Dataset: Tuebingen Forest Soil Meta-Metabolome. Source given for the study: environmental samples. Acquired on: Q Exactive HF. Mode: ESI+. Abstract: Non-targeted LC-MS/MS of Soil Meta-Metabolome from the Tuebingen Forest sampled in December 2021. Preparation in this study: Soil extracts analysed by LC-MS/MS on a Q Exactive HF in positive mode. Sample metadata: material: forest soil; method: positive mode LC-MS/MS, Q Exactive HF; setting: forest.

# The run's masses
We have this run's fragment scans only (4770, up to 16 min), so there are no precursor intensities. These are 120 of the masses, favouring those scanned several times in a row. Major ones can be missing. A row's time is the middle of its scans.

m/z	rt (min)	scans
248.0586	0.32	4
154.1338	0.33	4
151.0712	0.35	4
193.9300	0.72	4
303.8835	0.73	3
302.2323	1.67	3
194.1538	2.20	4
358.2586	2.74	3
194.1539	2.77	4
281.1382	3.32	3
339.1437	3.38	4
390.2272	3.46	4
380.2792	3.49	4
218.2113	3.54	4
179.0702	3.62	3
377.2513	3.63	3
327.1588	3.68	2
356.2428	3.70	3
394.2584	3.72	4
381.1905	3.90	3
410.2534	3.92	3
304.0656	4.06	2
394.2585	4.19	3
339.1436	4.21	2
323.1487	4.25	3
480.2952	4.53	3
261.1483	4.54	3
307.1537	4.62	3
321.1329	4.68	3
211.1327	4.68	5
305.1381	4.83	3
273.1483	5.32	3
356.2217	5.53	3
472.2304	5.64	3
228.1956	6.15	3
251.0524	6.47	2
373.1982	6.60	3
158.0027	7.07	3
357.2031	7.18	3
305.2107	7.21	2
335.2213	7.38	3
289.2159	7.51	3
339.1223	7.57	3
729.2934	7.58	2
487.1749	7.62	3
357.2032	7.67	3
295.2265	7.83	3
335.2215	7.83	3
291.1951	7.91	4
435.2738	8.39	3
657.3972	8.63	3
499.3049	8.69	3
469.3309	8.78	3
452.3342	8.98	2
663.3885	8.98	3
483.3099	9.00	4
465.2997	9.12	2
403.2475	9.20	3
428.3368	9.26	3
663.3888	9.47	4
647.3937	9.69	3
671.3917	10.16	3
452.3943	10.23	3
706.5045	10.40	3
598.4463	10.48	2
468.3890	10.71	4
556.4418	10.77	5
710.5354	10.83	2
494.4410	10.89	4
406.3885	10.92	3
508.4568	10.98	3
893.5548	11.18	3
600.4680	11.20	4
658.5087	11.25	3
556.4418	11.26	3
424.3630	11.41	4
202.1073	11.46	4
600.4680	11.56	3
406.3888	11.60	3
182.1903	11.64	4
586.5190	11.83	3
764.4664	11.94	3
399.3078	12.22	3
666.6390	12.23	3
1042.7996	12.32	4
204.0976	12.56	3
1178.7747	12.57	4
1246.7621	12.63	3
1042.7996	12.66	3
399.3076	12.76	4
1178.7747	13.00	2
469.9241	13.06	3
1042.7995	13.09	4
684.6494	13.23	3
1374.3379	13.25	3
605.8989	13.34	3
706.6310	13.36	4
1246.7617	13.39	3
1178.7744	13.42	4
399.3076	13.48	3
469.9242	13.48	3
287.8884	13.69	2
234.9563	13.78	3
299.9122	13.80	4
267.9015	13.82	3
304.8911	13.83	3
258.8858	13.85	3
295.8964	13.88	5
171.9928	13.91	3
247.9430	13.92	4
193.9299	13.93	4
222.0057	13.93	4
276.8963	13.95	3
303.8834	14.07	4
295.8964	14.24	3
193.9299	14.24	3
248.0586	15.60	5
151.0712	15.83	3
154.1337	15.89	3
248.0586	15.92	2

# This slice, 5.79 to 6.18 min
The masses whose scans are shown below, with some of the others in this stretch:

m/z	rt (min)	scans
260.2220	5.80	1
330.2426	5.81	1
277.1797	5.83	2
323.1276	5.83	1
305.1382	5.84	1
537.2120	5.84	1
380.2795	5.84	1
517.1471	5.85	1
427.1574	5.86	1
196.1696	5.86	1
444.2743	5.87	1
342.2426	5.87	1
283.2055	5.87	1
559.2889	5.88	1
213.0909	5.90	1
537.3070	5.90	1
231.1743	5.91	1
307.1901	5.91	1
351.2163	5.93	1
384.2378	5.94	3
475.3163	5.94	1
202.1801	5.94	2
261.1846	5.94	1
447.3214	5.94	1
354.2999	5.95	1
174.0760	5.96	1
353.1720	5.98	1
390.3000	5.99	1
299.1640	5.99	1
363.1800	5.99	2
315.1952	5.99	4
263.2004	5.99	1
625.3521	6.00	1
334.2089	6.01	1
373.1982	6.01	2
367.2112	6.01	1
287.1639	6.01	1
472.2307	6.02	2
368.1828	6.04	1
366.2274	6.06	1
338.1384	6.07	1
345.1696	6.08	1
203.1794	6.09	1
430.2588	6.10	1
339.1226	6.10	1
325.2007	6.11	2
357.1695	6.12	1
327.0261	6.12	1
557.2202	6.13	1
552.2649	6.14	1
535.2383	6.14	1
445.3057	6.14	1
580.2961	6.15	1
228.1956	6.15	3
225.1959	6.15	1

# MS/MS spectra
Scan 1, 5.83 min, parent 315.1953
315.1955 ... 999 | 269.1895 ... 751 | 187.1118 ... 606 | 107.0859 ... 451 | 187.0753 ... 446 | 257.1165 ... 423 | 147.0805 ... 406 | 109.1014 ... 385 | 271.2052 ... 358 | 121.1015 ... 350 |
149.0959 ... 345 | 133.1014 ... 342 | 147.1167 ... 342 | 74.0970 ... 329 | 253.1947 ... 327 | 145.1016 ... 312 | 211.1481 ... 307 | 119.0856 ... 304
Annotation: Composition C20H27O3+; not identified further.
Peak assignments:
- m/z 107.0859 C8H11+
- m/z 109.1014 C8H13+
- m/z 119.0856 C9H11+
- m/z 147.0805 C10H11O+
- m/z 187.0753 C12H11O2+
- m/z 187.1118 C13H15O+
- m/z 211.1481 C16H19+
- m/z 253.1947 C19H25+ loss of CH2O3
- m/z 257.1165 C16H17O3+ loss of C4H10
- m/z 269.1895 C19H25O+ loss of CH2O2
- m/z 271.2052 C19H27O+ loss of CO2
- m/z 315.1955 C20H27O3+ precursor
Candidates for C20H28O4 [M+H-H2O]+, with the chance of each:
- CC(C)(O)c1ccc2c(c1)C(O)CC1C(C)(C(=O)O)CCCC21C, p=0.20
- CC(C)c1ccc2c(c1)C(OO)CC1C(C)(C(=O)O)CCCC21C, p=0.07
- other, p=0.73

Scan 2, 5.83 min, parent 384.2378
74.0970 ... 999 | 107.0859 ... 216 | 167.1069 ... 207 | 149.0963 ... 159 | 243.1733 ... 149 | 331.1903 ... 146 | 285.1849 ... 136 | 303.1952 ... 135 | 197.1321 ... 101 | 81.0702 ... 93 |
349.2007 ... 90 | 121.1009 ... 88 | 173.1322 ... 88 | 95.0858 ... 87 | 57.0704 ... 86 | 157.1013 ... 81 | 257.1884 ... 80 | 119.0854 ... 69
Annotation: Composition C20H34NO6+; not identified further.
Peak assignments:
- m/z 57.0704 C4H9+
- m/z 81.0702 C6H9+
- m/z 95.0858 C7H11+
- m/z 107.0859 C8H11+
- m/z 119.0854 C9H11+
- m/z 157.1013 C12H13+
- m/z 167.1069 C10H15O2+
- m/z 197.1321 C15H17+
- m/z 285.1849 C19H25O2+
- m/z 303.1952 C19H27O3+
- m/z 331.1903 C20H27O4+ loss of 2 H2O + NH3
- m/z 349.2007 C20H29O5+ loss of H2O + NH3

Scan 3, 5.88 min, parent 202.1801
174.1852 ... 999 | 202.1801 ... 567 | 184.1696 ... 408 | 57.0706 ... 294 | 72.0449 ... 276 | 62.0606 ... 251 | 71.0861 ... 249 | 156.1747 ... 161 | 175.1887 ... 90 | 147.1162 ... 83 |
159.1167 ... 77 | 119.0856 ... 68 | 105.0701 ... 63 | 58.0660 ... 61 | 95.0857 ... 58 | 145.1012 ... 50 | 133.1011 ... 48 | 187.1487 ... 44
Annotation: C11H24NO2+; most likely C11H23NO2 as [M+H]+. No structure assigned. Class: Carboxylic acids and derivatives.
Peak assignments:
- m/z 57.0706 C4H9+
- m/z 58.0660 C3H8N+
- m/z 62.0606 C2H8NO+
- m/z 71.0861 C5H11+
- m/z 72.0449 C3H6NO+
- m/z 95.0857 C7H11+
- m/z 105.0701 C8H9+
- m/z 156.1747 C10H22N+ loss of CH2O2
- m/z 174.1852 C10H24NO+ loss of CO
- m/z 184.1696 C11H22NO+ loss of H2O
- m/z 202.1801 C11H24NO2+ precursor
Candidates for C11H23NO2 [M+H]+, with the chance of each:
- CCCCCCCCN(C=O)CCO (in silico), p=0.19
- other, p=0.81

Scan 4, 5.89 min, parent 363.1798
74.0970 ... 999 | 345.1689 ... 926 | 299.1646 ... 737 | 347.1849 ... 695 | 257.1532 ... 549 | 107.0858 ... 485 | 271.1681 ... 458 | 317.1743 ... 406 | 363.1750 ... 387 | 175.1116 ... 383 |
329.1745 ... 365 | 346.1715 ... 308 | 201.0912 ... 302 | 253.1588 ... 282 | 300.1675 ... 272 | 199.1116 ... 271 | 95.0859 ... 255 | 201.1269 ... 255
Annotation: C20H27O6+; most likely C20H26O6 as [M+H]+. No structure assigned.
Peak assignments:
- m/z 95.0859 C7H11+
- m/z 107.0858 C8H11+
- m/z 175.1116 C12H15O+
- m/z 199.1116 C14H15O+
- m/z 201.0912 C13H13O2+
- m/z 201.1269 C14H17O+
- m/z 253.1588 C18H21O+
- m/z 257.1532 C17H21O2+
- m/z 299.1646 C19H23O3+ loss of CH2O2 + H2O
- m/z 317.1743 C19H25O4+ loss of CH2O2
- m/z 345.1689 C20H25O5+ loss of H2O

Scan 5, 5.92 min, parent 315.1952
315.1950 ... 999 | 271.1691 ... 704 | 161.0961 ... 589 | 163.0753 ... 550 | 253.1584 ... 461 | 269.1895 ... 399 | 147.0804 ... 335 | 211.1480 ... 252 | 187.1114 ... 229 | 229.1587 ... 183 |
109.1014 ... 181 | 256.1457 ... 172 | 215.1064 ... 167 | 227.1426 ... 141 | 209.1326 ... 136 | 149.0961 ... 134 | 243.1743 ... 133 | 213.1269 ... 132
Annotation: Composition C20H27O3+; not identified further.
Peak assignments:
- m/z 109.1014 C8H13+
- m/z 147.0804 C10H11O+
- m/z 161.0961 C11H13O+
- m/z 163.0753 C10H11O2+
- m/z 187.1114 C13H15O+
- m/z 209.1326 C16H17+
- m/z 211.1480 C16H19+
- m/z 213.1269 C15H17O+
- m/z 215.1064 C14H15O2+
- m/z 227.1426 C16H19O+ loss of C4H8O2
- m/z 229.1587 C16H21O+ loss of C4H6O2
- m/z 243.1743 C17H23O+ loss of C3H4O2
- m/z 253.1584 C18H21O+ loss of C2H6O2
- m/z 256.1457 C17H20O2+•
- m/z 269.1895 C19H25O+ loss of CH2O2
- m/z 271.1691 C18H23O2+ loss of C2H4O
- m/z 315.1950 C20H27O3+ precursor

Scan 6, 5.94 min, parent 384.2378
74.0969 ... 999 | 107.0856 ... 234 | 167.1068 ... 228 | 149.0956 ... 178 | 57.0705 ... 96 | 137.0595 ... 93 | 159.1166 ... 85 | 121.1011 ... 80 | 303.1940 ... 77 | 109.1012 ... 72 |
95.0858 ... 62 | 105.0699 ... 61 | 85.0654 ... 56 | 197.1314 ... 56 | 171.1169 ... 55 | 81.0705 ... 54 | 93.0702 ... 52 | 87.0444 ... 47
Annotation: Composition C20H34NO6+; not identified further.
Peak assignments:
- m/z 57.0705 C4H9+
- m/z 81.0705 C6H9+
- m/z 85.0654 C5H9O+
- m/z 87.0444 C4H7O2+
- m/z 93.0702 C7H9+
- m/z 95.0858 C7H11+
- m/z 105.0699 C8H9+
- m/z 107.0856 C8H11+
- m/z 109.1012 C8H13+
- m/z 137.0595 C8H9O2+
- m/z 167.1068 C10H15O2+

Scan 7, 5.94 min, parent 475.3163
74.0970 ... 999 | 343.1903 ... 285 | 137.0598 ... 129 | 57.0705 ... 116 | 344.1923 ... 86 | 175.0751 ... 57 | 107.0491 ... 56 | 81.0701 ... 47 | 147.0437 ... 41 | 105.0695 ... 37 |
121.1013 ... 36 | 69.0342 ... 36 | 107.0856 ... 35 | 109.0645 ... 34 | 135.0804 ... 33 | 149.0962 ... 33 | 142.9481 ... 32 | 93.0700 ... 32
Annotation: Small ions: 137.0598 C8H9O2+, 107.0491 C7H7O+. No formula scored well. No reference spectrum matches.

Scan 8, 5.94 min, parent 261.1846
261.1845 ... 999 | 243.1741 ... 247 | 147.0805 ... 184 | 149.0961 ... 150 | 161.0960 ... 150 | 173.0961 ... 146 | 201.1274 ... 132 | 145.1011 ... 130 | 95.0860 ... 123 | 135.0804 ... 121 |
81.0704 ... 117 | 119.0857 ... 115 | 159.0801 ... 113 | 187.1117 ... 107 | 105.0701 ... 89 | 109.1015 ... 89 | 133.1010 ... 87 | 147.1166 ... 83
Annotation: C17H25O2+; most likely C17H24O2 as [M+H]+. No structure assigned.
Peak assignments:
- m/z 81.0704 C6H9+
- m/z 95.0860 C7H11+
- m/z 105.0701 C8H9+
- m/z 109.1015 C8H13+
- m/z 119.0857 C9H11+
- m/z 135.0804 C9H11O+
- m/z 147.0805 C10H11O+
- m/z 159.0801 C11H11O+
- m/z 161.0960 C11H13O+
- m/z 173.0961 C12H13O+ loss of C5H12O
- m/z 187.1117 C13H15O+ loss of C4H10O
- m/z 201.1274 C14H17O+ loss of C3H8O
- m/z 243.1741 C17H23O+ loss of H2O
- m/z 261.1845 C17H25O2+ precursor

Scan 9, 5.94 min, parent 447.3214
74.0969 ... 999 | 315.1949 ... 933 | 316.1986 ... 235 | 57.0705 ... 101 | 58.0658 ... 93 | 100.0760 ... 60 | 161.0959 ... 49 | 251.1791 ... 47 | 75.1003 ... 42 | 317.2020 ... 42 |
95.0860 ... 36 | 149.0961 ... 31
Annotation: Tentative formulas, best first: C26H43N2O4+, score 0.70. Top candidate: [M+H]+ of C26H42N2O4. If C26H43N2O4+: peaks explained: 315.1949 C20H27O3+, 161.0959 C11H13O+, 100.0760 C5H10NO+, 74.0969 C4H12N+, 58.0658 C3H8N+, 57.0705 C4H9+. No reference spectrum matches.

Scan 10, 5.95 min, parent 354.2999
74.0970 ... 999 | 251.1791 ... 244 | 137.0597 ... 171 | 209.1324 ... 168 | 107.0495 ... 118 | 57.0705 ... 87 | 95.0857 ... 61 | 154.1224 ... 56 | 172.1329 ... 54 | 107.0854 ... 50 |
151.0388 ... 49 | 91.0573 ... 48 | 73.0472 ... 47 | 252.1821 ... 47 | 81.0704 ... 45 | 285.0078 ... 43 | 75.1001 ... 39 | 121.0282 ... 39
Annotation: Composition C21H40NO3+; not identified further.
Peak assignments:
- m/z 57.0705 C4H9+
- m/z 81.0704 C6H9+
- m/z 95.0857 C7H11+
- m/z 107.0495 C7H7O+
- m/z 107.0854 C8H11+
- m/z 137.0597 C8H9O2+
- m/z 154.1224 C9H16NO+
- m/z 172.1329 C9H18NO2+

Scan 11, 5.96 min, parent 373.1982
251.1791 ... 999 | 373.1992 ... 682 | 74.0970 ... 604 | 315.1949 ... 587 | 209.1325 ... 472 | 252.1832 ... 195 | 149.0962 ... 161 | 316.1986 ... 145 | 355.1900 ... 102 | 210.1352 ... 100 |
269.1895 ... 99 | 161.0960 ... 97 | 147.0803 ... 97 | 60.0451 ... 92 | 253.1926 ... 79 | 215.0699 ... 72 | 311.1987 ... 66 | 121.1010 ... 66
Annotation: C20H30NaO5+; most likely C20H30O5 as [M+Na]+. No structure assigned.
Peak assignments:
- m/z 147.0803 C10H11O+
- m/z 161.0960 C11H13O+
- m/z 251.1791 C19H23+
- m/z 269.1895 C19H25O+
- m/z 311.1987 C19H28NaO2+ loss of CH2O3
- m/z 315.1949 C20H27O3+
- m/z 373.1992 C20H30NaO5+ precursor

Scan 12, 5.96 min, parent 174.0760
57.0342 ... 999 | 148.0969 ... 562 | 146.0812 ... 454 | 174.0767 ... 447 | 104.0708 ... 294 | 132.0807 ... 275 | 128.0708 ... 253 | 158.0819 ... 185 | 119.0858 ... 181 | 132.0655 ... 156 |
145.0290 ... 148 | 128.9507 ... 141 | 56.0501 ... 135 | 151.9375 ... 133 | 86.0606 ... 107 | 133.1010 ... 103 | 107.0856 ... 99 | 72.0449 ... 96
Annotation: Composition C7H12NO4+; not identified further.
Peak assignments:
- m/z 56.0501 C3H6N+
- m/z 57.0342 C3H5O+
- m/z 72.0449 C3H6NO+
- m/z 86.0606 C4H8NO+ loss of C3H4O3
- m/z 104.0708 C4H10NO2+ loss of C3H2O2
- m/z 128.0708 C6H10NO2+ loss of CH2O2
- m/z 132.0655 C5H10NO3+ loss of C2H2O
- m/z 146.0812 C6H12NO3+ loss of CO
- m/z 174.0767 C7H12NO4+ precursor

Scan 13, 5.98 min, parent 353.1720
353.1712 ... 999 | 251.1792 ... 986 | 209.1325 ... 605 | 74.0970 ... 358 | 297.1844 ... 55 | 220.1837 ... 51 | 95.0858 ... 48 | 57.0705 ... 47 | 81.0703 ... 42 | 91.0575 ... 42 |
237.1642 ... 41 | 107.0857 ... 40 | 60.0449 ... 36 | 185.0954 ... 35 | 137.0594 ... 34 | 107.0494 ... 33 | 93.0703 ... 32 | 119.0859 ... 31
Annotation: C20H26NaO4+; most likely C20H26O4 as [M+Na]+. No structure assigned. A better scan would help confirm this.
Peak assignments:
- m/z 57.0705 C4H9+
- m/z 81.0703 C6H9+
- m/z 95.0858 C7H11+
- m/z 107.0857 C8H11+
- m/z 209.1325 C16H17+
- m/z 237.1642 C18H21+
- m/z 251.1792 C19H23+
- m/z 353.1712 C20H26NaO4+ precursor

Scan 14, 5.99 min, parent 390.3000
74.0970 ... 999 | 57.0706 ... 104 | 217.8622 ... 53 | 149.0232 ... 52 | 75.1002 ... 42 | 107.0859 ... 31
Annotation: Composition C24H40NO3+; not identified further.
Peak assignments:
- m/z 57.0706 C4H9+
- m/z 74.0970 C4H12N+
- m/z 149.0232 C8H5O3+

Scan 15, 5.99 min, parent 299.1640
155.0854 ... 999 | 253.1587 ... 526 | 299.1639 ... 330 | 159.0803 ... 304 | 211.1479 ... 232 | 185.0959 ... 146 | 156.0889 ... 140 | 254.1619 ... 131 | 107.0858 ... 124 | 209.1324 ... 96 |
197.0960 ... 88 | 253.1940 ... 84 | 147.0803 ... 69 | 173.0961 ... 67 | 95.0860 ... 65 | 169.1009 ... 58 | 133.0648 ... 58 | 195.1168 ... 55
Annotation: Composition C19H23O3+; not identified further.
Peak assignments:
- m/z 95.0860 C7H11+
- m/z 107.0858 C8H11+
- m/z 133.0648 C9H9O+
- m/z 147.0803 C10H11O+
- m/z 155.0854 C12H11+
- m/z 159.0803 C11H11O+
- m/z 169.1009 C13H13+
- m/z 173.0961 C12H13O+
- m/z 185.0959 C13H13O+
- m/z 195.1168 C15H15+
- m/z 197.0960 C14H13O+
- m/z 209.1324 C16H17+ loss of C3H6O3
- m/z 211.1479 C16H19+ loss of C3H4O3
- m/z 253.1587 C18H21O+ loss of CH2O2
- m/z 299.1639 C19H23O3+ precursor

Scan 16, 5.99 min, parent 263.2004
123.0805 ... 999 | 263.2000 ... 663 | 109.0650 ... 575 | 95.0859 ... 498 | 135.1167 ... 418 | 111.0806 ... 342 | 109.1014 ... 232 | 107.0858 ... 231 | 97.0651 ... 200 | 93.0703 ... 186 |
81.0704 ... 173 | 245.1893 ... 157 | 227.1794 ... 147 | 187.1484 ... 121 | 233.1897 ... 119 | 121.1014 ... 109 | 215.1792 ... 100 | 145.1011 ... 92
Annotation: Composition C17H27O2+; not identified further.
Peak assignments:
- m/z 81.0704 C6H9+
- m/z 93.0703 C7H9+
- m/z 95.0859 C7H11+
- m/z 97.0651 C6H9O+
- m/z 107.0858 C8H11+
- m/z 109.0650 C7H9O+
- m/z 109.1014 C8H13+
- m/z 111.0806 C7H11O+
- m/z 123.0805 C8H11O+
- m/z 187.1484 C14H19+ loss of C3H8O2
- m/z 215.1792 C16H23+ loss of CH4O2
- m/z 227.1794 C17H23+ loss of 2 H2O
- m/z 233.1897 C16H25O+ loss of CH2O
- m/z 245.1893 C17H25O+ loss of H2O
- m/z 263.2000 C17H27O2+ precursor

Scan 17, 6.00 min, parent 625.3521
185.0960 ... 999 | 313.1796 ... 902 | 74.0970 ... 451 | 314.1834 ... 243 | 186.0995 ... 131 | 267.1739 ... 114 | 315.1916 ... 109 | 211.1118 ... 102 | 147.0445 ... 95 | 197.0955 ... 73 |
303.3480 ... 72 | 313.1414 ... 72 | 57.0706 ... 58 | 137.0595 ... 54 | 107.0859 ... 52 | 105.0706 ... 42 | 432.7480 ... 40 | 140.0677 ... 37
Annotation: Composition C40H49O6+; not identified further.
Peak assignments:
- m/z 57.0706 C4H9+
- m/z 105.0706 C8H9+
- m/z 107.0859 C8H11+
- m/z 137.0595 C8H9O2+
- m/z 147.0445 C9H7O2+
- m/z 185.0960 C13H13O+
- m/z 197.0955 C14H13O+
- m/z 211.1118 C15H15O+
- m/z 267.1739 C19H23O+
- m/z 313.1796 C20H25O3+

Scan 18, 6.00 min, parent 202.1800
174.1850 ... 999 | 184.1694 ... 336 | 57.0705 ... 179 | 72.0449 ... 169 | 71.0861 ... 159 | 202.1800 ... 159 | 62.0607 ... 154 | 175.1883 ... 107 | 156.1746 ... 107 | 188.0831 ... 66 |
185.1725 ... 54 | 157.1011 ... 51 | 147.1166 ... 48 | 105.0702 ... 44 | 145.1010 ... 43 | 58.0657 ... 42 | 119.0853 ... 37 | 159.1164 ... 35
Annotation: C11H24NO2+; most likely C11H23NO2 as [M+H]+. No structure assigned. Class: Carboxylic acids and derivatives.
Peak assignments:
- m/z 57.0705 C4H9+
- m/z 58.0657 C3H8N+
- m/z 62.0607 C2H8NO+
- m/z 71.0861 C5H11+
- m/z 72.0449 C3H6NO+
- m/z 105.0702 C8H9+
- m/z 156.1746 C10H22N+ loss of CH2O2
- m/z 174.1850 C10H24NO+ loss of CO
- m/z 184.1694 C11H22NO+ loss of H2O
- m/z 202.1800 C11H24NO2+ precursor
Candidates for C11H23NO2 [M+H]+, with the chance of each:
- CCCCCCCCN(C=O)CCO (in silico), p=0.19
- other, p=0.81

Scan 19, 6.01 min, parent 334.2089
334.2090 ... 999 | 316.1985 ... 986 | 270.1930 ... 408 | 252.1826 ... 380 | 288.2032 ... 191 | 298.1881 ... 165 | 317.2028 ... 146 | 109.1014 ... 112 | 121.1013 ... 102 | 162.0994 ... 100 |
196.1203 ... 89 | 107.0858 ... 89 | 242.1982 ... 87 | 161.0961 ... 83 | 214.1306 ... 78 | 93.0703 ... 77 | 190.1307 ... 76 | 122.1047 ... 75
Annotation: Composition C20H29O4+; not identified further. The selected precursor is its M+1 isotope peak.

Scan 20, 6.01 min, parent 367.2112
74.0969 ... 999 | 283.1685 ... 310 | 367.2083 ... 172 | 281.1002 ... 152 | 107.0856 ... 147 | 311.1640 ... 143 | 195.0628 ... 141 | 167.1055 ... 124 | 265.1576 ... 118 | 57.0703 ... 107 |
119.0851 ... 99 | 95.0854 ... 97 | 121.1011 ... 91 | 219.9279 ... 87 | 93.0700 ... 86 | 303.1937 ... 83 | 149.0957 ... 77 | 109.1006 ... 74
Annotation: C20H31O6+; most likely C20H30O6 as [M+H]+. No structure assigned.

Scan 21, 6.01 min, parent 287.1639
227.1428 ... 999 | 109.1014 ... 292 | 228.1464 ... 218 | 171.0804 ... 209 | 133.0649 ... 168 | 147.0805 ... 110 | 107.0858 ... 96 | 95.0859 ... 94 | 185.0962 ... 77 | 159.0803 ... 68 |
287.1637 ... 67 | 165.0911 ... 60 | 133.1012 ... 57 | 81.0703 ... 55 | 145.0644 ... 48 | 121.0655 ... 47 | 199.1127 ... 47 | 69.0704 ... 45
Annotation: Composition C18H23O3+; not identified further.
Peak assignments:
- m/z 69.0704 C5H9+
- m/z 81.0703 C6H9+
- m/z 95.0859 C7H11+
- m/z 107.0858 C8H11+
- m/z 109.1014 C8H13+
- m/z 121.0655 C8H9O+
- m/z 133.0649 C9H9O+
- m/z 145.0644 C10H9O+
- m/z 147.0805 C10H11O+
- m/z 159.0803 C11H11O+
- m/z 165.0911 C10H13O2+
- m/z 171.0804 C12H11O+
- m/z 185.0962 C13H13O+
- m/z 199.1127 C14H15O+ loss of C4H8O2
- m/z 227.1428 C16H19O+ loss of C2H4O2
- m/z 287.1637 C18H23O3+ precursor

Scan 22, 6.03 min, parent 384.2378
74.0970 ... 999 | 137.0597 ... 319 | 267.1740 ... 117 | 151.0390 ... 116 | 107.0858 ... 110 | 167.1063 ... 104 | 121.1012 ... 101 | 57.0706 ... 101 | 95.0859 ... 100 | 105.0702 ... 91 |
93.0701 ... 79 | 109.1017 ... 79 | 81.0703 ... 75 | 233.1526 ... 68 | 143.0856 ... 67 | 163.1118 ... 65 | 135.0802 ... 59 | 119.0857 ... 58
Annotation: Composition C20H34NO6+; not identified further.
Peak assignments:
- m/z 57.0706 C4H9+
- m/z 81.0703 C6H9+
- m/z 93.0701 C7H9+
- m/z 95.0859 C7H11+
- m/z 105.0702 C8H9+
- m/z 107.0858 C8H11+
- m/z 109.1017 C8H13+
- m/z 119.0857 C9H11+
- m/z 135.0802 C9H11O+
- m/z 137.0597 C8H9O2+
- m/z 143.0856 C11H11+
- m/z 151.0390 C8H7O3+
- m/z 163.1118 C11H15O+
- m/z 167.1063 C10H15O2+
- m/z 267.1740 C19H23O+

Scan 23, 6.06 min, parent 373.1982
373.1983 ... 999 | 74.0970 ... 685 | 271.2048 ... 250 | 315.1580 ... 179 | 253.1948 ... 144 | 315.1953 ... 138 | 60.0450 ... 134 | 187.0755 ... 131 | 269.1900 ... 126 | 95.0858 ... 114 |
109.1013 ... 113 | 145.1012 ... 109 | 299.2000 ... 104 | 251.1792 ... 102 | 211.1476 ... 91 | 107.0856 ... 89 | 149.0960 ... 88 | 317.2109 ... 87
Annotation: C20H30NaO5+; most likely C20H30O5 as [M+Na]+. No structure assigned. Class: Prenol lipids.
Peak assignments:
- m/z 95.0858 C7H11+
- m/z 107.0856 C8H11+
- m/z 109.1013 C8H13+
- m/z 187.0755 C12H11O2+
- m/z 211.1476 C16H19+
- m/z 251.1792 C19H23+
- m/z 253.1948 C19H25+
- m/z 269.1900 C19H25O+
- m/z 271.2048 C19H27O+
- m/z 299.2000 C20H27O2+
- m/z 315.1953 C20H27O3+
- m/z 373.1983 C20H30NaO5+ precursor

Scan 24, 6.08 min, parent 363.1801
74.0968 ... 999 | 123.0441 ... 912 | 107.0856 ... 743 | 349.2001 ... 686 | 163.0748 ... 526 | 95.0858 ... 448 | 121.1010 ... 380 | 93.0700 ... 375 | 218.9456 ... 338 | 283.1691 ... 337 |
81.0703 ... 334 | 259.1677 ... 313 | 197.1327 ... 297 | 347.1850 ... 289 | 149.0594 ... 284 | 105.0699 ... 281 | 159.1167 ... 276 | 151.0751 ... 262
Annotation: C20H27O6+; most likely C20H26O6 as [M+H]+. No structure assigned.
Peak assignments:
- m/z 81.0703 C6H9+
- m/z 93.0700 C7H9+
- m/z 95.0858 C7H11+
- m/z 105.0699 C8H9+
- m/z 107.0856 C8H11+
- m/z 123.0441 C7H7O2+
- m/z 149.0594 C9H9O2+
- m/z 151.0751 C9H11O2+
- m/z 163.0748 C10H11O2+
- m/z 197.1327 C15H17+
- m/z 283.1691 C19H23O2+ loss of CH4O4

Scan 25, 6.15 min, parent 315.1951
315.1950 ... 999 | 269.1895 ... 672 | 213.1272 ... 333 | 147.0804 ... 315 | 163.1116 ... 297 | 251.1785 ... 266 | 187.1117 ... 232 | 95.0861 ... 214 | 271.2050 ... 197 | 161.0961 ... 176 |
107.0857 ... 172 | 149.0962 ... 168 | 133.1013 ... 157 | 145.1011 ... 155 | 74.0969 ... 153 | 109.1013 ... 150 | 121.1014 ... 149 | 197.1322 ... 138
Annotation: C20H27O3+; most likely C20H26O3 as [M+H]+. No structure assigned. Class: Prenol lipids.
Peak assignments:
- m/z 95.0861 C7H11+
- m/z 107.0857 C8H11+
- m/z 109.1013 C8H13+
- m/z 147.0804 C10H11O+
- m/z 161.0961 C11H13O+
- m/z 163.1116 C11H15O+
- m/z 187.1117 C13H15O+
- m/z 197.1322 C15H17+
- m/z 213.1272 C15H17O+
- m/z 269.1895 C19H25O+ loss of CH2O2
- m/z 271.2050 C19H27O+ loss of CO2
- m/z 315.1950 C20H27O3+ precursor

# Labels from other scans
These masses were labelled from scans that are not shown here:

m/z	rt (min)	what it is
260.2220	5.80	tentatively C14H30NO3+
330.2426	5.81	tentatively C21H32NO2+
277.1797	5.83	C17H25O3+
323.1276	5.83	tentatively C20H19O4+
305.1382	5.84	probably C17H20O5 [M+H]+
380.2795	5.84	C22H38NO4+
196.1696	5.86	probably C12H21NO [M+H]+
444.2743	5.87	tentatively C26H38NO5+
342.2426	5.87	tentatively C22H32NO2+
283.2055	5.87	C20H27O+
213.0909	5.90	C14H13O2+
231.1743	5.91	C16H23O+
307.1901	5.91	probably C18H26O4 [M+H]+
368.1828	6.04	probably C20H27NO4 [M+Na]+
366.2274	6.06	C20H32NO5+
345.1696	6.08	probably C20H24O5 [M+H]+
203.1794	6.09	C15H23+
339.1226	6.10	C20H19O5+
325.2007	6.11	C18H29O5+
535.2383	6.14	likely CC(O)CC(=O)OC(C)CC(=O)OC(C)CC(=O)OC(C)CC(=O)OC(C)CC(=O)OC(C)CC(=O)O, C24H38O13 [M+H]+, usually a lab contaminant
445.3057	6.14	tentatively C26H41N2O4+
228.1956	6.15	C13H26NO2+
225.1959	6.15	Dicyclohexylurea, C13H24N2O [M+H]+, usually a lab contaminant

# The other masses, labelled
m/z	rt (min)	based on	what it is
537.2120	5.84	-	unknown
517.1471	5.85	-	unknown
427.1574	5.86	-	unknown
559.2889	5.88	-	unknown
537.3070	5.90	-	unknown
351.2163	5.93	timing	probably [M+H]+ of the molecule that gives 373.1982 (C20H30O5)
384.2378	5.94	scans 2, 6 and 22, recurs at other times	C20H34NO6+ (perhaps background, or a peak's tail)
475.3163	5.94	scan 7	unknown
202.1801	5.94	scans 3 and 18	probably C11H23NO2 [M+H]+
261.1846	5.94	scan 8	probably C17H24O2 [M+H]+
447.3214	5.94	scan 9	unknown
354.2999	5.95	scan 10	C21H40NO3+
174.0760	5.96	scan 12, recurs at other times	C7H12NO4+ (perhaps background, or a peak's tail)
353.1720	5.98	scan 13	probably C20H26O4 [M+Na]+
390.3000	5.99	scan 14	C24H40NO3+
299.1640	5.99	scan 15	C19H23O3+
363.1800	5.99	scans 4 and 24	probably C20H26O6 [M+H]+
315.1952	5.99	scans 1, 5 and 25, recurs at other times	probably C20H26O3 [M+H]+ (perhaps background, or a peak's tail)
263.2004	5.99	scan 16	C17H27O2+
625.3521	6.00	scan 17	C40H49O6+
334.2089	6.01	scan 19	perhaps an isotope peak of C20H29O4+
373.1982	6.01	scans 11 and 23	probably C20H30O5 [M+Na]+
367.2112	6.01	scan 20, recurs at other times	probably C20H30O6 [M+H]+ (perhaps background, or a peak's tail)
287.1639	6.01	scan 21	C18H23O3+
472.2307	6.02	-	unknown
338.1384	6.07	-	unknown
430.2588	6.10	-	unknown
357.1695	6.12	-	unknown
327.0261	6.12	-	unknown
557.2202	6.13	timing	probably [M+Na]+ of the molecule that gives 535.2383 (C24H38O13), usually a lab contaminant
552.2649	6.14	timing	probably [M+NH4]+ of the molecule that gives 535.2383 (C24H38O13), usually a lab contaminant
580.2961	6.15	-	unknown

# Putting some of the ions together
- At 6.01 min, 2 masses probably come from one molecule, C20H30O5: 373.1982 [M+Na]+ and 351.2163 [M+H]+.
- At 6.14 min, 3 masses probably come from one molecule, likely CC(O)CC(=O)OC(C)CC(=O)OC(C)CC(=O)OC(C)CC(=O)OC(C)CC(=O)OC(C)CC(=O)O (C24H38O13), usually a lab contaminant: 535.2383 [M+H]+, 557.2202 [M+Na]+ and 552.2649 [M+NH4]+.